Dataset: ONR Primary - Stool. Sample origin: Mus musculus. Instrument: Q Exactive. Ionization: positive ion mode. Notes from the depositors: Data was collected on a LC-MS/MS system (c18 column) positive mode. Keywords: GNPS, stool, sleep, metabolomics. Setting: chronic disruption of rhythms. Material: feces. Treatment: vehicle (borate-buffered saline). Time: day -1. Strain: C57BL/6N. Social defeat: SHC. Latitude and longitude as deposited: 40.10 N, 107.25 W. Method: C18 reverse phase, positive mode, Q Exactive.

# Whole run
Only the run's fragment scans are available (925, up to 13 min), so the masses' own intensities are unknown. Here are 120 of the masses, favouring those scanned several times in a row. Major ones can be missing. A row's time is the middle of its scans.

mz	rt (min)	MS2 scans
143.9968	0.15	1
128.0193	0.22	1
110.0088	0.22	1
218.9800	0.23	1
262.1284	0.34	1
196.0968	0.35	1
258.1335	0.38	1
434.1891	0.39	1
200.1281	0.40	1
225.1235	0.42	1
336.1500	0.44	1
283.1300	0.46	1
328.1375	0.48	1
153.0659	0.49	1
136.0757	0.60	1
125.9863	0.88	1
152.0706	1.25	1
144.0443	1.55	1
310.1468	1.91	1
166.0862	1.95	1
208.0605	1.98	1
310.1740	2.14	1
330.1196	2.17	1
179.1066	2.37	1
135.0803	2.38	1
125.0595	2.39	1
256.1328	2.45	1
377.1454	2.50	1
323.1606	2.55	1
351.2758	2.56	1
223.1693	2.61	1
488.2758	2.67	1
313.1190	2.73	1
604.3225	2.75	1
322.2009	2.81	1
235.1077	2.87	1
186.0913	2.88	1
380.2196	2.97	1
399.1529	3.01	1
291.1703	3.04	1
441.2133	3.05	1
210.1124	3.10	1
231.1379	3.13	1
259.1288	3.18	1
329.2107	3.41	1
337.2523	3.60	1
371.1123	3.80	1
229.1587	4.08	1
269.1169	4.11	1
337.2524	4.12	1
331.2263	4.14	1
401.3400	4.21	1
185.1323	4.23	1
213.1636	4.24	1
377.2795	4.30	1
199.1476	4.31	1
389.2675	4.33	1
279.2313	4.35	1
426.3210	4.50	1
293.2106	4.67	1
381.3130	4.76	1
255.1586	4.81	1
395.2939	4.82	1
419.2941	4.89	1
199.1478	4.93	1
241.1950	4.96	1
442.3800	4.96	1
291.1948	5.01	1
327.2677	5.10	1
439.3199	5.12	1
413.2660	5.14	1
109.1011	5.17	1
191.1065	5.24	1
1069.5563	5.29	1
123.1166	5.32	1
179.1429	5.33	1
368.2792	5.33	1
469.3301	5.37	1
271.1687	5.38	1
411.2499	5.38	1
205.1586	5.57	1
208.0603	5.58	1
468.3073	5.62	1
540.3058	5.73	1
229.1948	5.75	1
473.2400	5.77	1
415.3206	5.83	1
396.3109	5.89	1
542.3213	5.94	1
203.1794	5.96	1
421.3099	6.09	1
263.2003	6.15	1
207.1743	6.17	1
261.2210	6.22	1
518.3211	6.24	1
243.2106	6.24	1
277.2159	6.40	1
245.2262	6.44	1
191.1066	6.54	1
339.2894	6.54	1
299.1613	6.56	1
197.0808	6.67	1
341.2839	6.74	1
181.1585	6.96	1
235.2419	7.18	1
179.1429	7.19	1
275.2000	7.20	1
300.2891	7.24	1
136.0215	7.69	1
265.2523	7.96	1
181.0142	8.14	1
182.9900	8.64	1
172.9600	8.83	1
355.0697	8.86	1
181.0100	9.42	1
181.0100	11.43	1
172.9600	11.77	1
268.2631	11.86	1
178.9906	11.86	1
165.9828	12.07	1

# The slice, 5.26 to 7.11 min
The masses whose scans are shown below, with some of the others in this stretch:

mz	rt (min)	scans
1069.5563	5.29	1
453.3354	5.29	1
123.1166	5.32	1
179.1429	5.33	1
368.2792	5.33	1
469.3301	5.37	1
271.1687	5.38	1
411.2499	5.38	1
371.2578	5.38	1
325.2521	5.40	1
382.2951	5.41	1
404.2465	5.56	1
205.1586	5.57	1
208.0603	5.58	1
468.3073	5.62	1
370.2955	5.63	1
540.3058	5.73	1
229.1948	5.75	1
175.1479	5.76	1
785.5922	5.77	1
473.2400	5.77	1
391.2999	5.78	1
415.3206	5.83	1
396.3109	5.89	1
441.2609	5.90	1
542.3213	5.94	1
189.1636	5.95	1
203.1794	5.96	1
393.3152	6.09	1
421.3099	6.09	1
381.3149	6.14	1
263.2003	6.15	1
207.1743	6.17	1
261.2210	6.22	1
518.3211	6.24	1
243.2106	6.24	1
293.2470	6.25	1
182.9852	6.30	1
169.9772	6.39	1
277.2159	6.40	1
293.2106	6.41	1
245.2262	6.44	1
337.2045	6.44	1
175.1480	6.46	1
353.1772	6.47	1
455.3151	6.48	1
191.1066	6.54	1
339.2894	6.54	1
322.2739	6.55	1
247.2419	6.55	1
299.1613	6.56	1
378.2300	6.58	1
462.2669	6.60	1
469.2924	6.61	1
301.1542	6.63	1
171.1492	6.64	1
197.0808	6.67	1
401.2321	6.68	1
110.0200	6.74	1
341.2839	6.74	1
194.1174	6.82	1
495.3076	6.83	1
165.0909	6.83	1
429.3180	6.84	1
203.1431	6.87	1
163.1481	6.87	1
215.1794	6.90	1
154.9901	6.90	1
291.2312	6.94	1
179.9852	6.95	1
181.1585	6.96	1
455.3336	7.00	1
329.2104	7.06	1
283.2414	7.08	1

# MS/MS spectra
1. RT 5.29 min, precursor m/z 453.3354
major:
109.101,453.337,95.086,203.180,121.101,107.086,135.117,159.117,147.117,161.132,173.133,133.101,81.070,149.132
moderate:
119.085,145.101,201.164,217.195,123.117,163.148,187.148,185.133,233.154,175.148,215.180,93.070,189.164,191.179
Composition C30H45O3+; not identified further.
Peak formulas, by exact mass:
81.070: C6H9+
93.070: C7H9+
95.086: C7H11+
107.086: C8H11+
109.101: C8H13+
119.085: C9H11+
121.101: C9H13+
123.117: C9H15+
133.101: C10H13+
135.117: C10H15+
145.101: C11H13+
147.117: C11H15+
149.132: C11H17+
159.117: C12H15+
161.132: C12H17+
163.148: C12H19+
173.133: C13H17+
175.148: C13H19+
185.133: C14H17+
187.148: C14H19+
189.164: C14H21+
191.179: C14H23+
201.164: C15H21+
203.180: C15H23+
215.180: C16H23+
217.195: C16H25+
233.154: C15H21O2+
453.337: C30H45O3+ precursor

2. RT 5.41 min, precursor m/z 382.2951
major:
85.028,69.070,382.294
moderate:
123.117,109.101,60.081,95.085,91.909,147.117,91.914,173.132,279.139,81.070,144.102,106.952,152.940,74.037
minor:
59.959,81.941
Composition C22H40NO4+; not identified further.
Peak formulas, by exact mass:
60.081: C3H10N+
69.070: C5H9+
81.070: C6H9+
85.028: C4H5O2+
95.085: C7H11+
109.101: C8H13+
123.117: C9H15+
144.102: C7H14NO2+
147.117: C11H15+
173.132: C13H17+
382.294: C22H40NO4+ precursor

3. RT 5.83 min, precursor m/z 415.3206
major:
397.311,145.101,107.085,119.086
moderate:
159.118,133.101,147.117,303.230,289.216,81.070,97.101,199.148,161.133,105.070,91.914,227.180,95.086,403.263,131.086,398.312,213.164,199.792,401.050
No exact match. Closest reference: 3-hydroxy-5-cholestenoic acid, CC(CCCC(C)C1CCC2C3CC=C4CC(O)CCC4(C)C3CCC12C)C(=O)O ([M+H]+ 417.3363), shifted by -2.0157 (-H2). (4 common, 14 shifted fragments) Likely C27H42O3, observed as [M+H]+. The link is tentative.
Peak formulas, by exact mass:
81.070: C6H9+
95.086: C7H11+
97.101: C7H13+
105.070: C8H9+
107.085: C8H11+
119.086: C9H11+
131.086: C10H11+
133.101: C10H13+
145.101: C11H13+
147.117: C11H15+
159.118: C12H15+
161.133: C12H17+
199.148: C15H19+
213.164: C16H21+
227.180: C17H23+
289.216: C19H29O2+
397.311: C27H41O2+ (H2O lost)

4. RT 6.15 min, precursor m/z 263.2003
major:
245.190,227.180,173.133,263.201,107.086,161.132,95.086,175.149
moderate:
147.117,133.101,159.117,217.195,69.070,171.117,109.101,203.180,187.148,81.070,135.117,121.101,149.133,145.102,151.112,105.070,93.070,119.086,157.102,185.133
Level 3: related to the [M+H-H2O]+ ion of 5-hydroxyculmorin, CC1(C)C(O)CCC2(C)C3C(O)CC2(C)C(O)C31, with +C2H2 (+26.0157 Da). 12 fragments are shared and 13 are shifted. That gives C17H27O2+. Most simply C2H2 more (two carbons and a double bond), position undetermined. The scaffold is a hypothesis.
Peak formulas, by exact mass:
69.070: C5H9+
81.070: C6H9+
93.070: C7H9+
95.086: C7H11+
105.070: C8H9+
107.086: C8H11+
109.101: C8H13+
119.086: C9H11+
121.101: C9H13+
133.101: C10H13+
135.117: C10H15+
145.102: C11H13+
147.117: C11H15+
149.133: C11H17+
151.112: C10H15O+
159.117: C12H15+
161.132: C12H17+
173.133: C13H17+ (C4H10O2 lost)
175.149: C13H19+ (C4H8O2 lost)
185.133: C14H17+
187.148: C14H19+ (C3H8O2 lost)
203.180: C15H23+ (C2H4O2 lost)
217.195: C16H25+ (CH2O2 lost)
227.180: C17H23+ (2 H2O lost)
245.190: C17H25O+ (H2O lost)
263.201: C17H27O2+ precursor

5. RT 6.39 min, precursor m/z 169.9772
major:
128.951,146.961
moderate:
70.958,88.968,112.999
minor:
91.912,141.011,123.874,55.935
Likely inorganic or metal-containing ion.

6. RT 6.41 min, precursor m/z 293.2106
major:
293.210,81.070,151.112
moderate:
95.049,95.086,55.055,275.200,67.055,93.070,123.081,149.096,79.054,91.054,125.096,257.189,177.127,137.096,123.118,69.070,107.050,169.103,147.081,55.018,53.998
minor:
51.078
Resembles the [M+H]+ spectrum of FA 18:4 (m/z 277.2162); the precursor differs by +O. (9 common, 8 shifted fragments) Formula C18H28O3, [M+H]+. The formula is firmer than the structure.
Peak formulas, by exact mass:
55.018: C3H3O+
55.055: C4H7+
67.055: C5H7+
69.070: C5H9+
79.054: C6H7+
81.070: C6H9+
91.054: C7H7+
93.070: C7H9+
95.049: C6H7O+
95.086: C7H11+
107.050: C7H7O+
123.081: C8H11O+
123.118: C9H15+
125.096: C8H13O+
137.096: C9H13O+
147.081: C10H11O+
149.096: C10H13O+
151.112: C10H15O+
177.127: C12H17O+
293.210: C18H29O3+ precursor

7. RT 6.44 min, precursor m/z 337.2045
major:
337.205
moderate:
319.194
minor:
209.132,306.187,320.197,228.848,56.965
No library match. Formula candidates: C17H29N4OS+ 0.30. Precursor loses H2O to 319.194.

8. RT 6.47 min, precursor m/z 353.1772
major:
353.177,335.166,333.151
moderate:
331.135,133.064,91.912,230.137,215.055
Ion C20H22FN4O+, likely [M+H]+ of C20H21FN4O; structure open. This scan alone may not settle the call.
Peak formulas, by exact mass:
133.064: C9H9O+
335.166: C20H20FN4+ (H2O lost)
353.177: C20H22FN4O+ precursor

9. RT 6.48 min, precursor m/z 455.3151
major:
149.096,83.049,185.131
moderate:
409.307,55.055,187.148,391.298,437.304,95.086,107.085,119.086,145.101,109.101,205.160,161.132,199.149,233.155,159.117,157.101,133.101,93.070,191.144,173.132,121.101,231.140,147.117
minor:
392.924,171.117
Ion C29H43O4+, likely [M+H]+ of C29H42O4; structure open.
Peak formulas, by exact mass:
55.055: C4H7+
83.049: C5H7O+
93.070: C7H9+
95.086: C7H11+
107.085: C8H11+
109.101: C8H13+
119.086: C9H11+
121.101: C9H13+
133.101: C10H13+
145.101: C11H13+
147.117: C11H15+
149.096: C10H13O+
157.101: C12H13+
159.117: C12H15+
161.132: C12H17+
171.117: C13H15+
173.132: C13H17+
187.148: C14H19+
191.144: C13H19O+
199.149: C15H19+
205.160: C14H21O+
391.298: C28H39O+ (CH2O2 + H2O lost)
437.304: C29H41O3+ (H2O lost)

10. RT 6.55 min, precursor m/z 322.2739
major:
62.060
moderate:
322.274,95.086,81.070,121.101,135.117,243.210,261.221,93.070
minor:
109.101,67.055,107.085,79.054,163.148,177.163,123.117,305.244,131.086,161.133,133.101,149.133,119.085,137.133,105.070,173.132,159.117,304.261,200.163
A weak lead: NAE 18:3, C20H35NO2, [M+H]+.
Peak formulas, by exact mass:
62.060: C2H8NO+
67.055: C5H7+
81.070: C6H9+
93.070: C7H9+
95.086: C7H11+
107.085: C8H11+
109.101: C8H13+
121.101: C9H13+
135.117: C10H15+
243.210: C18H27+
261.221: C18H29O+ (C2H7NO lost)
322.274: C20H36NO2+ precursor

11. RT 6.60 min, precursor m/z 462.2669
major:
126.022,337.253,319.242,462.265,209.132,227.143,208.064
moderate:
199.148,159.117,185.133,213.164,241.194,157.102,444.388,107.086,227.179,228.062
Ion formula probably C26H40NO4S+.
Peak formulas, by exact mass:
107.086: C8H11+
126.022: C2H8NO3S+
157.102: C12H13+
159.117: C12H15+
185.133: C14H17+
199.148: C15H19+
208.064: C7H14NO4S+
209.132: C16H17+
213.164: C16H21+
227.143: C16H19O+
227.179: C17H23+
241.194: C18H25+
319.242: C24H31+
337.253: C24H33O+
462.265: C26H40NO4S+ precursor

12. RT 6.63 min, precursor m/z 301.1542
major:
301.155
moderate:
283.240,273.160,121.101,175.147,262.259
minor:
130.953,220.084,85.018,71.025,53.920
Ion formula probably C17H21N2O3+. This scan alone may not settle the call.

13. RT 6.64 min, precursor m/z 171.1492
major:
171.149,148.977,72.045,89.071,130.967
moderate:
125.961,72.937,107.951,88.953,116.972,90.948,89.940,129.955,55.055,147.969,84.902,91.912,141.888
Ion formula probably C9H19N2O+.

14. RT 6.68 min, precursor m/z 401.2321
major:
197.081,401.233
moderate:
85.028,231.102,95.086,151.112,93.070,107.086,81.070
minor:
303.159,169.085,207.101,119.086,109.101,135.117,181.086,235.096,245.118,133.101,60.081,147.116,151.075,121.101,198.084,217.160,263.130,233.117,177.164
Composition C24H33O5+; not identified further.
Peak formulas, by exact mass:
81.070: C6H9+
85.028: C4H5O2+
93.070: C7H9+
95.086: C7H11+
107.086: C8H11+
109.101: C8H13+
119.086: C9H11+
135.117: C10H15+
151.112: C10H15O+
169.085: C9H13O3+
197.081: C10H13O4+
207.101: C12H15O3+
231.102: C14H15O3+
303.159: C18H23O4+ (C6H10O lost)
401.233: C24H33O5+ precursor

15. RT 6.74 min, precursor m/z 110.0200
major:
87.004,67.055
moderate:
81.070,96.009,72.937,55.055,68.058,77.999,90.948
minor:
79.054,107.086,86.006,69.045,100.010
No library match. No confident formula.

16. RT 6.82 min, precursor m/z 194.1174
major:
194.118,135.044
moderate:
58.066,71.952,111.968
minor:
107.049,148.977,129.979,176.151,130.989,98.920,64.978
[M]+ of C11H16NO2; best candidate, uncertain: (4-carboxyphenyl)methyl-trimethylazanium, C[N+](C)(C)Cc1ccc(C(=O)O)cc1.
Candidates for C11H16NO2 [M]+, with the chance of each:
58% (4-carboxyphenyl)methyl-trimethylazanium, C[N+](C)(C)Cc1ccc(C(=O)O)cc1
6% (3-carboxyphenyl)methyl-trimethylazanium, C[N+](C)(C)Cc1cccc(C(=O)O)c1
36% other
Peak formulas, by exact mass:
58.066: C3H8N+
107.049: C7H7O+ (C4H9NO lost)
135.044: C8H7O2+ (C3H9N lost)
194.118: C11H16NO2+ precursor

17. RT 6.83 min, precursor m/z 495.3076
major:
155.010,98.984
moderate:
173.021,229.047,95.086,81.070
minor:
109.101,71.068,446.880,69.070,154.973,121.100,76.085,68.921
Ion C24H48O8P+, likely [M+H]+ of C24H47O8P; structure open.
Peak formulas, by exact mass:
81.070: C6H9+
95.086: C7H11+
98.984: H4O4P+
109.101: C8H13+
155.010: C3H8O5P+
173.021: C3H10O6P+
229.047: C6H14O7P+

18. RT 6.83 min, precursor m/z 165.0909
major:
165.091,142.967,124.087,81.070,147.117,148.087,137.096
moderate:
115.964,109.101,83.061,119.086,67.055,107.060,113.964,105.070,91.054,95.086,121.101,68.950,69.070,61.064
Ion C10H13O2+, likely [M+H]+ of C10H12O2; structure open.

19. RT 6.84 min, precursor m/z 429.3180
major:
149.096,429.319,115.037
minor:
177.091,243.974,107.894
Composition C22H46NaO6+; not identified further. This scan alone may not settle the call.
Peak formulas, by exact mass:
115.037: C3H8NaO3+
149.096: C10H13O+
429.319: C22H46NaO6+ precursor

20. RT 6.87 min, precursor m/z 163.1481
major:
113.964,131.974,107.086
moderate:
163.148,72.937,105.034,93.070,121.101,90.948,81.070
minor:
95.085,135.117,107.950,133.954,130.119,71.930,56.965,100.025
Composition C12H19+; not identified further. This scan alone may not settle the call. Much of the strong signal is not assigned to this ion.

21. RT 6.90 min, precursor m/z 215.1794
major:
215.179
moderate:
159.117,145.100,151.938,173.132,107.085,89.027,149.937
Composition C16H23+; not identified further. This scan alone may not settle the call.
Peak formulas, by exact mass:
107.085: C8H11+
145.100: C11H13+ (C5H10 lost)
159.117: C12H15+ (C4H8 lost)
173.132: C13H17+ (C3H6 lost)
215.179: C16H23+ precursor

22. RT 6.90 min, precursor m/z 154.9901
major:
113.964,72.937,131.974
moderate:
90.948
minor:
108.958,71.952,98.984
Likely inorganic or metal-containing ion.

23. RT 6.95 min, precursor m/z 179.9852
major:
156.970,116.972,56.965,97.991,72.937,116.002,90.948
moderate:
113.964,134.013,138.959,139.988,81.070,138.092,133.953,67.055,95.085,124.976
Likely inorganic or metal-containing ion.

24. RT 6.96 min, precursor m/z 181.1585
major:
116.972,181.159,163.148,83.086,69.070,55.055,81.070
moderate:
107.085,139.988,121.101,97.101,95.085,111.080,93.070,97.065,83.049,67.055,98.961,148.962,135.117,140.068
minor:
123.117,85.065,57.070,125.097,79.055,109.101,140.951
Composition C12H21O+; not identified further.
Peak formulas, by exact mass:
55.055: C4H7+
57.070: C4H9+
67.055: C5H7+
69.070: C5H9+
79.055: C6H7+
81.070: C6H9+
83.049: C5H7O+ (C7H14 lost)
83.086: C6H11+ (C6H10O lost)
85.065: C5H9O+ (C7H12 lost)
93.070: C7H9+ (C5H12O lost)
95.085: C7H11+ (C5H10O lost)
97.065: C6H9O+ (C6H12 lost)
97.101: C7H13+ (C5H8O lost)
107.085: C8H11+ (C4H10O lost)
109.101: C8H13+ (C4H8O lost)
111.080: C7H11O+ (C5H10 lost)
121.101: C9H13+ (C3H8O lost)
123.117: C9H15+ (C3H6O lost)
125.097: C8H13O+ (C4H8 lost)
135.117: C10H15+ (C2H6O lost)
163.148: C12H19+ (H2O lost)
181.159: C12H21O+ precursor

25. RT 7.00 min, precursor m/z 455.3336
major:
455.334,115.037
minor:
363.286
Ion C24H48NaO6+, likely [M+Na]+ of C24H48O6; structure open.
Peak formulas, by exact mass:
115.037: C3H8NaO3+
363.286: C21H40NaO3+ (C3H8O3 lost)
455.334: C24H48NaO6+ precursor

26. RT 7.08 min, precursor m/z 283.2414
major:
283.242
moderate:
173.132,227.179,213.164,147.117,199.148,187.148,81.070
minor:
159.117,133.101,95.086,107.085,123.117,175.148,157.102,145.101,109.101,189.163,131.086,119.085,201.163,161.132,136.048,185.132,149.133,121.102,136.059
Composition C21H31+; not identified further.
Candidates for C21H34O2 [M+H-2H2O]+, with the chance of each:
8% C=CC1CCC2C3C(O)CC4CC(O)CCC4(C)C3CCC12C
8% C=CC1CCC2C3CCC4CC(O)CCC4(C)C3CC(O)C12C
84% other
Peak formulas, by exact mass:
81.070: C6H9+
95.086: C7H11+
107.085: C8H11+
109.101: C8H13+
119.085: C9H11+
121.102: C9H13+
123.117: C9H15+
131.086: C10H11+
133.101: C10H13+
145.101: C11H13+
147.117: C11H15+
149.133: C11H17+
157.102: C12H13+
159.117: C12H15+
161.132: C12H17+
173.132: C13H17+
175.148: C13H19+
185.132: C14H17+ (C7H14 lost)
187.148: C14H19+ (C7H12 lost)
189.163: C14H21+ (C7H10 lost)
199.148: C15H19+ (C6H12 lost)
201.163: C15H21+ (C6H10 lost)
213.164: C16H21+ (C5H10 lost)
227.179: C17H23+ (C4H8 lost)
283.242: C21H31+ precursor

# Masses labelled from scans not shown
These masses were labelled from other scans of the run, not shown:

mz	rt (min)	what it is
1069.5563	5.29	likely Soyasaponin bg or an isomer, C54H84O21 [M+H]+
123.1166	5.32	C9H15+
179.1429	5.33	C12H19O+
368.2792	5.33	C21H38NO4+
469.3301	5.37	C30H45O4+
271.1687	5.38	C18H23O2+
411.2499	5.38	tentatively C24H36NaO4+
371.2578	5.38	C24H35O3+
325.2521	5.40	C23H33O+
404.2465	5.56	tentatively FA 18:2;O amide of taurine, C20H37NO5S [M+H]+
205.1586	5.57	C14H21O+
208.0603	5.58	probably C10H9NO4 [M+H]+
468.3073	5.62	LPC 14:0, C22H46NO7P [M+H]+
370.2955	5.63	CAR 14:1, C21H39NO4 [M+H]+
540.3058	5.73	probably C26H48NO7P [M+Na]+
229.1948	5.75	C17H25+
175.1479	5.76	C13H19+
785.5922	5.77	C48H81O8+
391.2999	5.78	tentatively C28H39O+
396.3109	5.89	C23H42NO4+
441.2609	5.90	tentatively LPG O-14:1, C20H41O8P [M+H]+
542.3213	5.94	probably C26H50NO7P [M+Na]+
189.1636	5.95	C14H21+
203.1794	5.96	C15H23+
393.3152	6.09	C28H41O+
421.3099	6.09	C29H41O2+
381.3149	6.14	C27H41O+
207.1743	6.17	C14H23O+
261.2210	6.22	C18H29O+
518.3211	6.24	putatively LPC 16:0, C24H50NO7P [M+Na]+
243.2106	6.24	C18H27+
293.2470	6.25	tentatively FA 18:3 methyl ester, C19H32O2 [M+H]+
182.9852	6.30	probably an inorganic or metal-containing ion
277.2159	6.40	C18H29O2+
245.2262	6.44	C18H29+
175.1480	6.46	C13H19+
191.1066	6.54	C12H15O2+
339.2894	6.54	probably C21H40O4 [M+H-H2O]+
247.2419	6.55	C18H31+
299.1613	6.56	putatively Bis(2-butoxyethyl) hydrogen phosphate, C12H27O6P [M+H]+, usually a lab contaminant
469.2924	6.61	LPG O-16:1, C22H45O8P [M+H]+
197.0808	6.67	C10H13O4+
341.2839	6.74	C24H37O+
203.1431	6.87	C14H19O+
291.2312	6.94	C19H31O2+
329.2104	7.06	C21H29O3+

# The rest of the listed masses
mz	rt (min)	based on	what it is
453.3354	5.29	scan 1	C30H45O3+
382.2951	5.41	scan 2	C22H40NO4+
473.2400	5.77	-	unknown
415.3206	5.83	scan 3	probably C27H42O3 [M+H]+
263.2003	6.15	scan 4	C17H27O2+
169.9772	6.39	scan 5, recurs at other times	probably an inorganic or metal-containing ion (perhaps background, or a peak's tail)
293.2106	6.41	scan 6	probably C18H28O3 [M+H]+
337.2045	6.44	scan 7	unknown
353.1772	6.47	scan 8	probably C20H21FN4O [M+H]+
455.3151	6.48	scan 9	probably C29H42O4 [M+H]+
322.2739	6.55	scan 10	tentatively NAE 18:3, C20H35NO2 [M+H]+
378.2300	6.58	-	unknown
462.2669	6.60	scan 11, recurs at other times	tentatively C26H40NO4S+ (perhaps background, or a peak's tail)
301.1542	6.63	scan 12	tentatively C17H21N2O3+
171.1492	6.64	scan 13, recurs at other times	tentatively C9H19N2O+ (perhaps background, or a peak's tail)
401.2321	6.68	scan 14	C24H33O5+
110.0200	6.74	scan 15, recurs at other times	unknown (perhaps background, or a peak's tail)
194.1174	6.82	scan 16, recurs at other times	tentatively (4-carboxyphenyl)methyl-trimethylazanium, C11H16NO2 [M]+, usually a lab contaminant (perhaps background, or a peak's tail)
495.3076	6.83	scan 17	probably C24H47O8P [M+H]+
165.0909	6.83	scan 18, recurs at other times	probably C10H12O2 [M+H]+ (perhaps background, or a peak's tail)
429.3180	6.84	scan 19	probably C22H46NaO6+
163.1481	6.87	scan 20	probably C12H19+ (the spectrum may be mixed)
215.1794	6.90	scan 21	probably C16H23+
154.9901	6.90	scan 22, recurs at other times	probably an inorganic or metal-containing ion (perhaps background, or a peak's tail)
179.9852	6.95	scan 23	probably an inorganic or metal-containing ion
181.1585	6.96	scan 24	C12H21O+
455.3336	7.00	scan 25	probably C24H48O6 [M+Na]+
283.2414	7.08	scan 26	C21H31+